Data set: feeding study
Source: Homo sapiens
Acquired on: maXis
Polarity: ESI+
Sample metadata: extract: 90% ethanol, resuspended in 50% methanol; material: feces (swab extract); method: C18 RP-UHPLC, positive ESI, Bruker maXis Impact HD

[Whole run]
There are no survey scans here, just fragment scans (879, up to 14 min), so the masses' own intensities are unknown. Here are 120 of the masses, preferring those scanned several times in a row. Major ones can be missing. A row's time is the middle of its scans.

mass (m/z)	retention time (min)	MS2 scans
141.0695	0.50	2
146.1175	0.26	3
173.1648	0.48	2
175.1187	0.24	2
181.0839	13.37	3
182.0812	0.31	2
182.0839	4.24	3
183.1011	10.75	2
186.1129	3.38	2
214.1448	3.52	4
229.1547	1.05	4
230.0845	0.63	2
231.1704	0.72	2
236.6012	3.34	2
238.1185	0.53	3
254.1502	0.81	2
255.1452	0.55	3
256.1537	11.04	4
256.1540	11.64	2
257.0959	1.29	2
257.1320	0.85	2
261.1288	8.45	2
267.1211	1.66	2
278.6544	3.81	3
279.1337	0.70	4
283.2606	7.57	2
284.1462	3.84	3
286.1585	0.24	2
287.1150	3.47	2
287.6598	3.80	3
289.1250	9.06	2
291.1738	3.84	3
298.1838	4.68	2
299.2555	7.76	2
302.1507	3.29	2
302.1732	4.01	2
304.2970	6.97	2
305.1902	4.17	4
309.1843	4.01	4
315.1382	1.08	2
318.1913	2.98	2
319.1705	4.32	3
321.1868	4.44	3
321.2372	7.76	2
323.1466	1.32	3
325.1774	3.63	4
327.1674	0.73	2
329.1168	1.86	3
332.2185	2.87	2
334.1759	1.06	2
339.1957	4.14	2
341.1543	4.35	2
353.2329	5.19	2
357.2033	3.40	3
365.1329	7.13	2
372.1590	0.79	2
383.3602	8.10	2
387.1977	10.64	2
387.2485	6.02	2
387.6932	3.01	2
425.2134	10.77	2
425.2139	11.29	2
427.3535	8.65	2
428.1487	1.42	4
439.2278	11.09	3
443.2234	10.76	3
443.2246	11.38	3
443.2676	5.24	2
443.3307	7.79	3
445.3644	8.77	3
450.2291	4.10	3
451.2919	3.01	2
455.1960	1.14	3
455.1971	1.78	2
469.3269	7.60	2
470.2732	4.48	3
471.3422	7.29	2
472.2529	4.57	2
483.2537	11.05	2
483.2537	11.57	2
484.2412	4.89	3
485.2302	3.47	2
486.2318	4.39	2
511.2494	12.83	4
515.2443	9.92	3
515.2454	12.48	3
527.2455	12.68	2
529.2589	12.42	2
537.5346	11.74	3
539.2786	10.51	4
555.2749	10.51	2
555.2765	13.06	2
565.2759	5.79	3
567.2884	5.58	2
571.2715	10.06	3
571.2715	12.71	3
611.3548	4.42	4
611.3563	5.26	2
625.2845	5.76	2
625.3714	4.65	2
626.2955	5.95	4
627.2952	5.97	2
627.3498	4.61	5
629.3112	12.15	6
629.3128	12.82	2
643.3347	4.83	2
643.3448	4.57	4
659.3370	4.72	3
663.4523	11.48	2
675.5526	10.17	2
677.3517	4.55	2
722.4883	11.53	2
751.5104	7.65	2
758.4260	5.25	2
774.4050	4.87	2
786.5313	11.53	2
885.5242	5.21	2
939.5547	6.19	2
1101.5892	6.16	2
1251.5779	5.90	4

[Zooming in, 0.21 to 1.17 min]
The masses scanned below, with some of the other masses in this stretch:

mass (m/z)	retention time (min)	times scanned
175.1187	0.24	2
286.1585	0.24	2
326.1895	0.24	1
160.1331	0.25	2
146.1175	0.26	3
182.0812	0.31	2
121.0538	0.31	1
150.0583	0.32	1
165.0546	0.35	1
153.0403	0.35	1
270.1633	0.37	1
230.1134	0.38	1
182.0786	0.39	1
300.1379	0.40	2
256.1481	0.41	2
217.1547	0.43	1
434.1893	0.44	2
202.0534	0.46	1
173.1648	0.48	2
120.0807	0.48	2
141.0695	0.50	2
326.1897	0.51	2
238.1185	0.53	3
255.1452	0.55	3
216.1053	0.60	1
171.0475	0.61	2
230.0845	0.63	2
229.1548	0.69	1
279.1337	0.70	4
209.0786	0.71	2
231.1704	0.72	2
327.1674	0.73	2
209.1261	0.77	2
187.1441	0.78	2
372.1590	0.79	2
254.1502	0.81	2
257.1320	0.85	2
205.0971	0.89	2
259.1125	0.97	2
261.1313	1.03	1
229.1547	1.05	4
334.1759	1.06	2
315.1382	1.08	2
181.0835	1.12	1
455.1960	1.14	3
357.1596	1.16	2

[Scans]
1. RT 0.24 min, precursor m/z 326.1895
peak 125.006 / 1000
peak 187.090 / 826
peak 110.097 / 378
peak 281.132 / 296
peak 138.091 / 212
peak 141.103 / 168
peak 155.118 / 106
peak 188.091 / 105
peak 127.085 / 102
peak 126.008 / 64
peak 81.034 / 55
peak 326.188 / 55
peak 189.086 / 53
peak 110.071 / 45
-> Likely formula C16H27N3O2S ([M+H]+, ion C16H28N3O2S+). Estimated probability 0.71.
Peak formulas, by exact mass: 81.034 C5H5O+ | 110.071 C5H8N3+ | 110.097 C7H12N+ | 125.006 C6H5OS+ | 127.085 C6H11N2O+ | 138.091 C8H12NO+ | 141.103 C7H13N2O+ | 155.118 C8H15N2O+ | 187.090 C8H15N2OS+ | 281.132 C14H21N2O2S+ | 326.188 precursor

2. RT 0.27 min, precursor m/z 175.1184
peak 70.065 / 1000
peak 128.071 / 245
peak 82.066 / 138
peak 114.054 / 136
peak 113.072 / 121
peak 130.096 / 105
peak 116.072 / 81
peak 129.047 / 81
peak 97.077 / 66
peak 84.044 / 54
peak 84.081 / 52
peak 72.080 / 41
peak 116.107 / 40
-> [M+H]+ of C6H14N4O2, probably Arginine, NC(N)=NCCCC(N)C(=O)O. Estimated probability 0.84.
Peak formulas, by exact mass: 70.065 C4H8N+ | 72.080 C4H10N+ | 82.066 C5H8N+ | 84.044 C4H6NO+ | 84.081 C5H10N+ | 97.077 C5H9N2+ | 113.072 C5H9N2O+ | 114.054 C5H8NO2+ | 130.096 C5H12N3O+
Ranked candidates for C6H14N4O2 [M+H]+: Arginine, NC(N)=NCCCC(N)C(=O)O (0.84) | 2-amino-5-(hydrazinylmethylideneamino)pentanoic acid, NNC=NCCCC(N)C(=O)O (0.13) | something else (0.03)

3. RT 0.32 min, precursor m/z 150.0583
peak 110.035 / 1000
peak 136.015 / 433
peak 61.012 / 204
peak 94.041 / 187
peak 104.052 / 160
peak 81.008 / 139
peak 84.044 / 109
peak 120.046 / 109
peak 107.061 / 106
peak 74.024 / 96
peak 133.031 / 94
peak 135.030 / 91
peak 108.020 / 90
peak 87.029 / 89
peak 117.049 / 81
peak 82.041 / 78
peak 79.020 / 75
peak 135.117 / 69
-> Tentative composition C5H12NO2S+. Much of the strong signal is not assigned to this ion.

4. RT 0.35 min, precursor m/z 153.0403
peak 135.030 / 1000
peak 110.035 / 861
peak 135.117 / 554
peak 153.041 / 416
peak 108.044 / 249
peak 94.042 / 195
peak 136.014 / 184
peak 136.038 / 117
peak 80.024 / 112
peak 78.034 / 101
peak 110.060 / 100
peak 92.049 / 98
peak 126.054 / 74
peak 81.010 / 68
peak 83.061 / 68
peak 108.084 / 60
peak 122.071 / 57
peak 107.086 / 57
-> Likely formula C5H4N4O2 ([M+H]+, ion C5H5N4O2+). Estimated probability 0.88.
Peak formulas, by exact mass: 80.024 C3H2N3+ | 81.010 C3HN2O+ | 110.035 C4H4N3O+ | 135.030 C5H3N4O+ | 153.041 precursor
Ranked candidates for C5H4N4O2 [M+H]+: Oxypurinol, O=c1nc2[nH][nH]cc-2c(=O)[nH]1 (0.26) | something else (0.74)

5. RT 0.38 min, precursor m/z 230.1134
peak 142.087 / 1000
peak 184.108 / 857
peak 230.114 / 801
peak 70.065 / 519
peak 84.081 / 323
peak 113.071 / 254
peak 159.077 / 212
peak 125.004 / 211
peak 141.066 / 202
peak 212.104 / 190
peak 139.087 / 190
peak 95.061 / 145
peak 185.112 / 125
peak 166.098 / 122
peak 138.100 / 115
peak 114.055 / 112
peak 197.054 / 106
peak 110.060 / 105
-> Tentative composition C9H16N3O4+. Estimated probability 0.80.
Peak formulas, by exact mass: 70.065 C4H8N+ | 84.081 C5H10N+ | 95.061 C5H7N2+ | 110.060 C6H8NO+ | 113.071 C5H9N2O+ | 114.055 C5H8NO2+ | 139.087 C7H11N2O+ | 141.066 C6H9N2O2+ | 142.087 C7H12NO2+ | 159.077 C6H11N2O3+ | 166.098 C8H12N3O+ | 184.108 C8H14N3O2+ | 212.104 C9H14N3O3+ | 230.114 precursor

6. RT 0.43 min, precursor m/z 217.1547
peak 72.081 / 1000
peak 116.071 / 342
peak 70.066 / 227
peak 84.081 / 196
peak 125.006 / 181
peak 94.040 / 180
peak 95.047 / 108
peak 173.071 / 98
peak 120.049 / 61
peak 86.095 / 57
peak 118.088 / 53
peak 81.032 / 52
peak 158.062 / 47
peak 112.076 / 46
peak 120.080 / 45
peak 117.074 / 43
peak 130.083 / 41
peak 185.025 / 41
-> Likely formula C10H20N2O3 ([M+H]+, ion C10H21N2O3+). Estimated probability 0.90. Likely class: Carboxylic acids and derivatives.
Peak formulas, by exact mass: 70.066 C4H8N+ | 72.081 C4H10N+ | 81.032 C5H5O+ | 84.081 C5H10N+ | 86.095 C5H12N+ | 112.076 C6H10NO+ | 116.071 C5H10NO2+ | 120.080 C8H10N+
Ranked candidates for C10H20N2O3 [M+H]+: Valylvaline, CC(C)C(N)C(=O)NC(C(=O)O)C(C)C (0.16) | something else (0.84)

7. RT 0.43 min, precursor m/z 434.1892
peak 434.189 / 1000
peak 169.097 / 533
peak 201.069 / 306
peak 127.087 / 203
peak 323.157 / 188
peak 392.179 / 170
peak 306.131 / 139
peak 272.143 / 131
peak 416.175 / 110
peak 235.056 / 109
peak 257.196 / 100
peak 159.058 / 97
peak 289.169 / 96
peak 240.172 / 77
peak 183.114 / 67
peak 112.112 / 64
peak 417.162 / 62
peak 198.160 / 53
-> Likely formula C17H31N5O4S2 ([M+H]+, ion C17H32N5O4S2+). A better scan would help confirm this. Estimated probability 0.79.
Peak formulas, by exact mass: 112.112 C7H14N+ | 127.087 C6H11N2O+ | 159.058 C6H11N2OS+ | 169.097 C8H13N2O2+ | 183.114 C9H15N2O2+ | 198.160 C10H20N3O+ | 240.172 C12H22N3O2+ | 272.143 C12H22N3O2S+ | 289.169 C12H25N4O2S+ | 306.131 C12H24N3O2S2+ | 323.157 C12H27N4O2S2+ | 392.179 C15H30N5O3S2+ | 416.175 C17H30N5O3S2+ | 417.162 C17H29N4O4S2+ | 434.189 precursor

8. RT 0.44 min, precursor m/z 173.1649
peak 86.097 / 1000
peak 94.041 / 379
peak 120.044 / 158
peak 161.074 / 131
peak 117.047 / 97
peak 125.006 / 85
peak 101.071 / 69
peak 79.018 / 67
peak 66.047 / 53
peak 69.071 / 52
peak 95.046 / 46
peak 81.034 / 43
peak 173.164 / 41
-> Likely formula C9H20N2O ([M+H]+, ion C9H21N2O+). Estimated probability 0.95.
Peak formulas, by exact mass: 69.071 C5H9+ | 81.034 C5H5O+ | 86.097 C5H12N+ | 101.071 C4H9N2O+ | 173.164 precursor

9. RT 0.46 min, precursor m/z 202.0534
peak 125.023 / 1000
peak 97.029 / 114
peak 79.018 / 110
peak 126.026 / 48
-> Ion formula C8H12NO3S+; adduct and structure open. Estimated probability 0.98.
Peak formulas, by exact mass: 79.018 C5H3O+ | 97.029 C5H5O2+ | 125.023 C6H5O3+

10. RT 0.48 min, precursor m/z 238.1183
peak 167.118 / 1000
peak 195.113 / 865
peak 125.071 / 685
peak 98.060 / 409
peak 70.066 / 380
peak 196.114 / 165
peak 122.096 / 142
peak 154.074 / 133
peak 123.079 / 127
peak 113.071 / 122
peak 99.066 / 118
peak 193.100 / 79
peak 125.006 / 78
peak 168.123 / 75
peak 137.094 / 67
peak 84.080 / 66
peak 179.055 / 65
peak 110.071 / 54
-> Tentative composition C11H16N3O3+. Estimated probability 0.68.
Peak formulas, by exact mass: 70.066 C4H8N+ | 84.080 C5H10N+ | 98.060 C5H8NO+ | 110.071 C5H8N3+ | 113.071 C5H9N2O+ | 122.096 C8H12N+ | 125.071 C6H9N2O+ | 167.118 C9H15N2O+ | 195.113 C10H15N2O2+

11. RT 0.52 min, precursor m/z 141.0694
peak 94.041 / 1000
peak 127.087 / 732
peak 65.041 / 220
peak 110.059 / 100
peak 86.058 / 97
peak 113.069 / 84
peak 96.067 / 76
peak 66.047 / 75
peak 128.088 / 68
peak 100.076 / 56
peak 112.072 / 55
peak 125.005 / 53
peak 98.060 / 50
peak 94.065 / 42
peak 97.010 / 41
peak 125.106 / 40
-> Tentative composition C11H9+. May be an in-source fragment. Much of the strong signal is not assigned to this ion.

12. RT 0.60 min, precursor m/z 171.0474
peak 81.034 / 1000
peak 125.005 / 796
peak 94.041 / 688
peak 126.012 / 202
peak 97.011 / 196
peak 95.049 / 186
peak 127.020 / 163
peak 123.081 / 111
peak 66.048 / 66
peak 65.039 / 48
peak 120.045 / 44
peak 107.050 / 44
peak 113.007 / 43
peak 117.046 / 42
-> Likely formula C8H10O2S ([M+H]+, ion C8H11O2S+). Estimated probability 0.76.
Peak formulas, by exact mass: 65.039 C5H5+ | 81.034 C5H5O+ | 95.049 C6H7O+ | 97.011 C5H5S+ | 107.050 C7H7O+ | 125.005 C6H5OS+ | 127.020 C6H7OS+

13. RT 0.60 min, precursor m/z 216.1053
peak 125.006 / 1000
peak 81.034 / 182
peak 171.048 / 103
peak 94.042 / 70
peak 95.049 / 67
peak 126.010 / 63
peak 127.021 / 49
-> Ion formula C10H18NO2S+; adduct and structure open. Much of the strong signal is not assigned to this ion.

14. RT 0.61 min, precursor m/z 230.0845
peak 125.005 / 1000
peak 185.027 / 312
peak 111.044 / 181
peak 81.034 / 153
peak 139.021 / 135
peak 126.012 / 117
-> Ion formula C10H16NO3S+; adduct and structure open. Estimated probability 0.91.
Peak formulas, by exact mass: 81.034 C5H5O+ | 111.044 C6H7O2+ | 125.005 C6H5OS+ | 139.021 C7H7OS+ | 185.027 C8H9O3S+

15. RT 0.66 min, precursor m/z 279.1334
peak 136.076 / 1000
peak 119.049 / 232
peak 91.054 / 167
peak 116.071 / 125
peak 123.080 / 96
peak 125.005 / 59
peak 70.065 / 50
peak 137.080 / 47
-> [M+H]+ of C14H18N2O4; a weak lead is tyrosyl-proline, NC(Cc1ccc(O)cc1)C(=O)N1CCCC1C(=O)O or something close to it. Estimated probability 0.59. Likely class: Carboxylic acids and derivatives.
Peak formulas, by exact mass: 70.065 C4H8N+ | 91.054 C7H7+ | 116.071 C5H10NO2+ | 119.049 C8H7O+ | 136.076 C8H10NO+

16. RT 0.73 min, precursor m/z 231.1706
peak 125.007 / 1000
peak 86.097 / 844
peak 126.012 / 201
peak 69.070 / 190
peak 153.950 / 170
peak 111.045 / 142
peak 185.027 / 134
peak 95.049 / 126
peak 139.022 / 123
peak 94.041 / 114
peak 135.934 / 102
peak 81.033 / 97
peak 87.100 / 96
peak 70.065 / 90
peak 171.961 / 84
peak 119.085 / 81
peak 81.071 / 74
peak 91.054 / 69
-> Ion formula C11H23N2O3+; adduct and structure open. A better scan would help confirm this. Much of the strong signal is not assigned to this ion.

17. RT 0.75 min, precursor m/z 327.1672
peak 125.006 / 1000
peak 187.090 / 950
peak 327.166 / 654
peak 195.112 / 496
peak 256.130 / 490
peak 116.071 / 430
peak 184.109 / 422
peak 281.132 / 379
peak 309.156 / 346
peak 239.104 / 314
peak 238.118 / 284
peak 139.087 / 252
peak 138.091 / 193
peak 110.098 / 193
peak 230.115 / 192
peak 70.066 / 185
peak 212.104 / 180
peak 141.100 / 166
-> Likely formula C14H22N4O5 ([M+H]+, ion C14H23N4O5+). A better scan would help confirm this. Estimated probability 0.73.
Peak formulas, by exact mass: 70.066 C4H8N+ | 110.098 C7H12N+ | 116.071 C5H10NO2+ | 138.091 C8H12NO+ | 139.087 C7H11N2O+ | 141.100 C7H13N2O+ | 195.112 C10H15N2O2+ | 238.118 C11H16N3O3+ | 239.104 C11H15N2O4+ | 256.130 C11H18N3O4+ | 309.156 C14H21N4O4+ | 327.166 precursor

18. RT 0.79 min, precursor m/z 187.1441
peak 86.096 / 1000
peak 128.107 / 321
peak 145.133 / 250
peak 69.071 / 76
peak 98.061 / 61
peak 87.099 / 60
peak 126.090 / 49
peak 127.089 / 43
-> [M+H]+ of C9H18N2O2; best candidate, uncertain: N-(5-acetamidopentyl)acetamide, CC(=O)NCCCCCNC(C)=O. Estimated probability 0.51.
Peak formulas, by exact mass: 69.071 C5H9+ | 86.096 C5H12N+ | 98.061 C5H8NO+ | 126.090 C7H12NO+ | 128.107 C7H14NO+ | 145.133 C7H17N2O+
Ranked candidates for C9H18N2O2 [M+H]+: N-(5-acetamidopentyl)acetamide, CC(=O)NCCCCCNC(C)=O (0.51) | something else (0.49)

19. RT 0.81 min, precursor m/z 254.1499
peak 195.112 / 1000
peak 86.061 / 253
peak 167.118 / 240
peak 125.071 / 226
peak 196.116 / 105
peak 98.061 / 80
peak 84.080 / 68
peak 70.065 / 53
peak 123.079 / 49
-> Likely formula C12H19N3O3 ([M+H]+, ion C12H20N3O3+). Estimated probability 0.89.
Peak formulas, by exact mass: 70.065 C4H8N+ | 84.080 C5H10N+ | 86.061 C4H8NO+ | 98.061 C5H8NO+ | 125.071 C6H9N2O+ | 167.118 C9H15N2O+ | 195.112 C10H15N2O2+
Ranked candidates for C12H19N3O3 [M+H]+: CC(=O)NCCCC1NC(=O)C2CCCN2C1=O (in silico) (0.22) | something else (0.78)

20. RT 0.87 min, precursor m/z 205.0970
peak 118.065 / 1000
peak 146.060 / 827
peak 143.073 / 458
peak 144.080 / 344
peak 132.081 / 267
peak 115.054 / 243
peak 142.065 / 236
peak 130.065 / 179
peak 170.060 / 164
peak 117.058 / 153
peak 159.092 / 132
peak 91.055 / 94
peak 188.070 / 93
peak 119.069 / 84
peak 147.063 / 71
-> [M+H]+ of C11H12N2O2, probably Tryptophan, NC(Cc1c[nH]c2ccccc12)C(=O)O. Estimated probability 0.72.
Peak formulas, by exact mass: 91.055 C7H7+ | 115.054 C9H7+ | 118.065 C8H8N+ | 130.065 C9H8N+ indolylmethyl (quinolinium) | 132.081 C9H10N+ | 142.065 C10H8N+ | 144.080 C10H10N+ | 146.060 C9H8NO+ | 159.092 C10H11N2+ tryptophan immonium | 170.060 C11H8NO+ | 188.070 C11H10NO2+
Ranked candidates for C11H12N2O2 [M+H]+: Tryptophan, NC(Cc1c[nH]c2ccccc12)C(=O)O (0.72) | something else (0.28)

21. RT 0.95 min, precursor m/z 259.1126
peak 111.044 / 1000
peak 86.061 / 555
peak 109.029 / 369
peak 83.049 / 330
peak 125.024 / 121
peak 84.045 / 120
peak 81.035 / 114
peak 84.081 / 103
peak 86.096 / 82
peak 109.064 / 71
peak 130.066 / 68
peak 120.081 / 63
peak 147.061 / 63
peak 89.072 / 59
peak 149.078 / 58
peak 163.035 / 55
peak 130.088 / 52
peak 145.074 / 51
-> Tentative composition C11H19N2O3S+. Estimated probability 0.60.
Peak formulas, by exact mass: 81.035 C5H5O+ | 83.049 C5H7O+ | 84.045 C4H6NO+ | 84.081 C5H10N+ | 86.061 C4H8NO+ | 86.096 C5H12N+ | 89.072 C3H9N2O+ | 109.029 C6H5O2+ | 109.064 C7H9O+ | 111.044 C6H7O2+ | 120.081 C8H10N+ | 125.024 C6H5O3+ | 130.066 C9H8N+

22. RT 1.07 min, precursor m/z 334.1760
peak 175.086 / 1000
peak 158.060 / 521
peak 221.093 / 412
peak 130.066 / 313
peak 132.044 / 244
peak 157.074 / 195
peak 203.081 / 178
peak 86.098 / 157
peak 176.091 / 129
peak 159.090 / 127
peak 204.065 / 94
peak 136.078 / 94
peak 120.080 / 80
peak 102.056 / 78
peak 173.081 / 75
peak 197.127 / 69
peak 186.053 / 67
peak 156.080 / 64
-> Likely formula C17H23N3O4 ([M+H]+, ion C17H24N3O4+). Estimated probability 0.78.
Peak formulas, by exact mass: 86.098 C5H12N+ | 102.056 C4H8NO2+ | 120.080 C8H10N+ | 130.066 C9H8N+ | 132.044 C8H6NO+ | 156.080 C11H10N+ | 157.074 C10H9N2+ | 158.060 C10H8NO+ | 159.090 C10H11N2+ | 173.081 C8H13O4+ | 175.086 C10H11N2O+ | 186.053 C11H8NO2+ | 197.127 C10H17N2O2+ | 203.081 C11H11N2O2+ | 204.065 C11H10NO3+ | 221.093 C11H13N2O3+
Ranked candidates for C17H23N3O4 [M+H]+: CC(C)CC(NC(=O)C(N)CC1C(=O)Nc2ccccc21)C(=O)O (0.11) | CC(C)CC(N)C(=O)NC(CC1C(=O)Nc2ccccc21)C(=O)O (in silico) (0.04) | something else (0.85)

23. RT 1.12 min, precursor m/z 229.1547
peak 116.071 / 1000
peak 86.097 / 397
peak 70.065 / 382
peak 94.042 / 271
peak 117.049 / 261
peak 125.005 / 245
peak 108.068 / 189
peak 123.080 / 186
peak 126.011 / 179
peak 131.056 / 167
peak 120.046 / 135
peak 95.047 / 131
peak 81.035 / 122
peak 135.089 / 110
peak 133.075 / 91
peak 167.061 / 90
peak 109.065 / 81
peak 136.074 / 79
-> Likely formula C11H20N2O3 ([M+H]+, ion C11H21N2O3+). Estimated probability 0.71.
Peak formulas, by exact mass: 70.065 C4H8N+ | 81.035 C5H5O+ | 86.097 C5H12N+ | 109.065 C7H9O+ | 116.071 C5H10NO2+ | 120.046 C7H6NO+ | 133.075 C8H9N2+ | 136.074 C8H10NO+
Ranked candidates for C11H20N2O3 [M+H]+: H-Ile-Pro-OH, CCC(C)C(N)C(=O)N1CCCC1C(=O)O (0.08) | Leucylproline, CC(C)CC(N)C(=O)N1CCCC1C(=O)O (0.06) | something else (0.86)

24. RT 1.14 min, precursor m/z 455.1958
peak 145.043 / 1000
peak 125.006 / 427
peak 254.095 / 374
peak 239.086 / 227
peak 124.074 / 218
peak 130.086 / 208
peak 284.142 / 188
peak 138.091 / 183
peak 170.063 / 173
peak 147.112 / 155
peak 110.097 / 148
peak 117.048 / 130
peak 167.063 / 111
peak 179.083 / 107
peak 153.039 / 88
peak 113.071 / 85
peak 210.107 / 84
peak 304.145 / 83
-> Tentative composition C20H31N4O6S+. Estimated probability 0.68.
Peak formulas, by exact mass: 110.097 C7H12N+ | 113.071 C5H9N2O+ | 117.048 C4H9N2S+ | 130.086 C6H12NO2+ | 138.091 C8H12NO+ | 145.043 C5H9N2OS+ | 147.112 C6H15N2O2+ | 167.063 C8H11N2S+ | 170.063 C8H12NOS+ | 254.095 C11H16N3O2S+ | 284.142 C13H22N3O2S+

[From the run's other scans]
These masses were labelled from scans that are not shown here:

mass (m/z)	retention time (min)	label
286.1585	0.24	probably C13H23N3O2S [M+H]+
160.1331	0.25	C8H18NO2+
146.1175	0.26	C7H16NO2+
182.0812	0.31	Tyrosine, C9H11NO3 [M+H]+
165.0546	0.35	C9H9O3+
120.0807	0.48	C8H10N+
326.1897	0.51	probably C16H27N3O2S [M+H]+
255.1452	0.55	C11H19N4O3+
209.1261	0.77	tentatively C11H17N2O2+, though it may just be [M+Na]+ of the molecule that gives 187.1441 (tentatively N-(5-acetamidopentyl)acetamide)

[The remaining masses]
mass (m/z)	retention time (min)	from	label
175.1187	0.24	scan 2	likely Arginine, C6H14N4O2 [M+H]+
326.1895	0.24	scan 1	probably C16H27N3O2S [M+H]+
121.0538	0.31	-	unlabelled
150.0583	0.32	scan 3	tentatively C5H12NO2S+ (the spectrum may be mixed)
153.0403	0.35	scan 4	probably C5H4N4O2 [M+H]+
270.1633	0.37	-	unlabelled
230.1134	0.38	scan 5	tentatively C9H16N3O4+
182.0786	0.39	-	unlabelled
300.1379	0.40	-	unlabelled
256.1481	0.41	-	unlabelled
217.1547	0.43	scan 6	probably C10H20N2O3 [M+H]+
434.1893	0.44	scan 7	probably C17H31N5O4S2 [M+H]+
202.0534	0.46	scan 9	C8H12NO3S+
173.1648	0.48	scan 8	probably C9H20N2O [M+H]+
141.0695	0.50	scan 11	tentatively C11H9+ (the spectrum may be mixed)
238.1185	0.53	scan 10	tentatively C11H16N3O3+
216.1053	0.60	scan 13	probably C10H18NO2S+ (the spectrum may be mixed)
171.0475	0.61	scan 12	probably C8H10O2S [M+H]+
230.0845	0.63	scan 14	C10H16NO3S+
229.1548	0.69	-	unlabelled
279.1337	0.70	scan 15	tentatively tyrosyl-proline or an isomer, C14H18N2O4 [M+H]+
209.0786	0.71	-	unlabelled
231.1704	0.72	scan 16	probably C11H23N2O3+ (the spectrum may be mixed)
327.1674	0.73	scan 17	probably C14H22N4O5 [M+H]+
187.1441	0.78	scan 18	tentatively N-(5-acetamidopentyl)acetamide, C9H18N2O2 [M+H]+
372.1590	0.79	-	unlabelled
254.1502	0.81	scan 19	probably C12H19N3O3 [M+H]+
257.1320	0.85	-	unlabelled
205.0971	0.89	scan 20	likely Tryptophan, C11H12N2O2 [M+H]+
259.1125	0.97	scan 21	tentatively C11H19N2O3S+
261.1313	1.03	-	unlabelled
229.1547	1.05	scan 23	probably C11H20N2O3 [M+H]+
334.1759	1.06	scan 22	probably C17H23N3O4 [M+H]+
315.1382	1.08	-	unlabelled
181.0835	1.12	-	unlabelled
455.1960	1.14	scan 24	tentatively C20H31N4O6S+
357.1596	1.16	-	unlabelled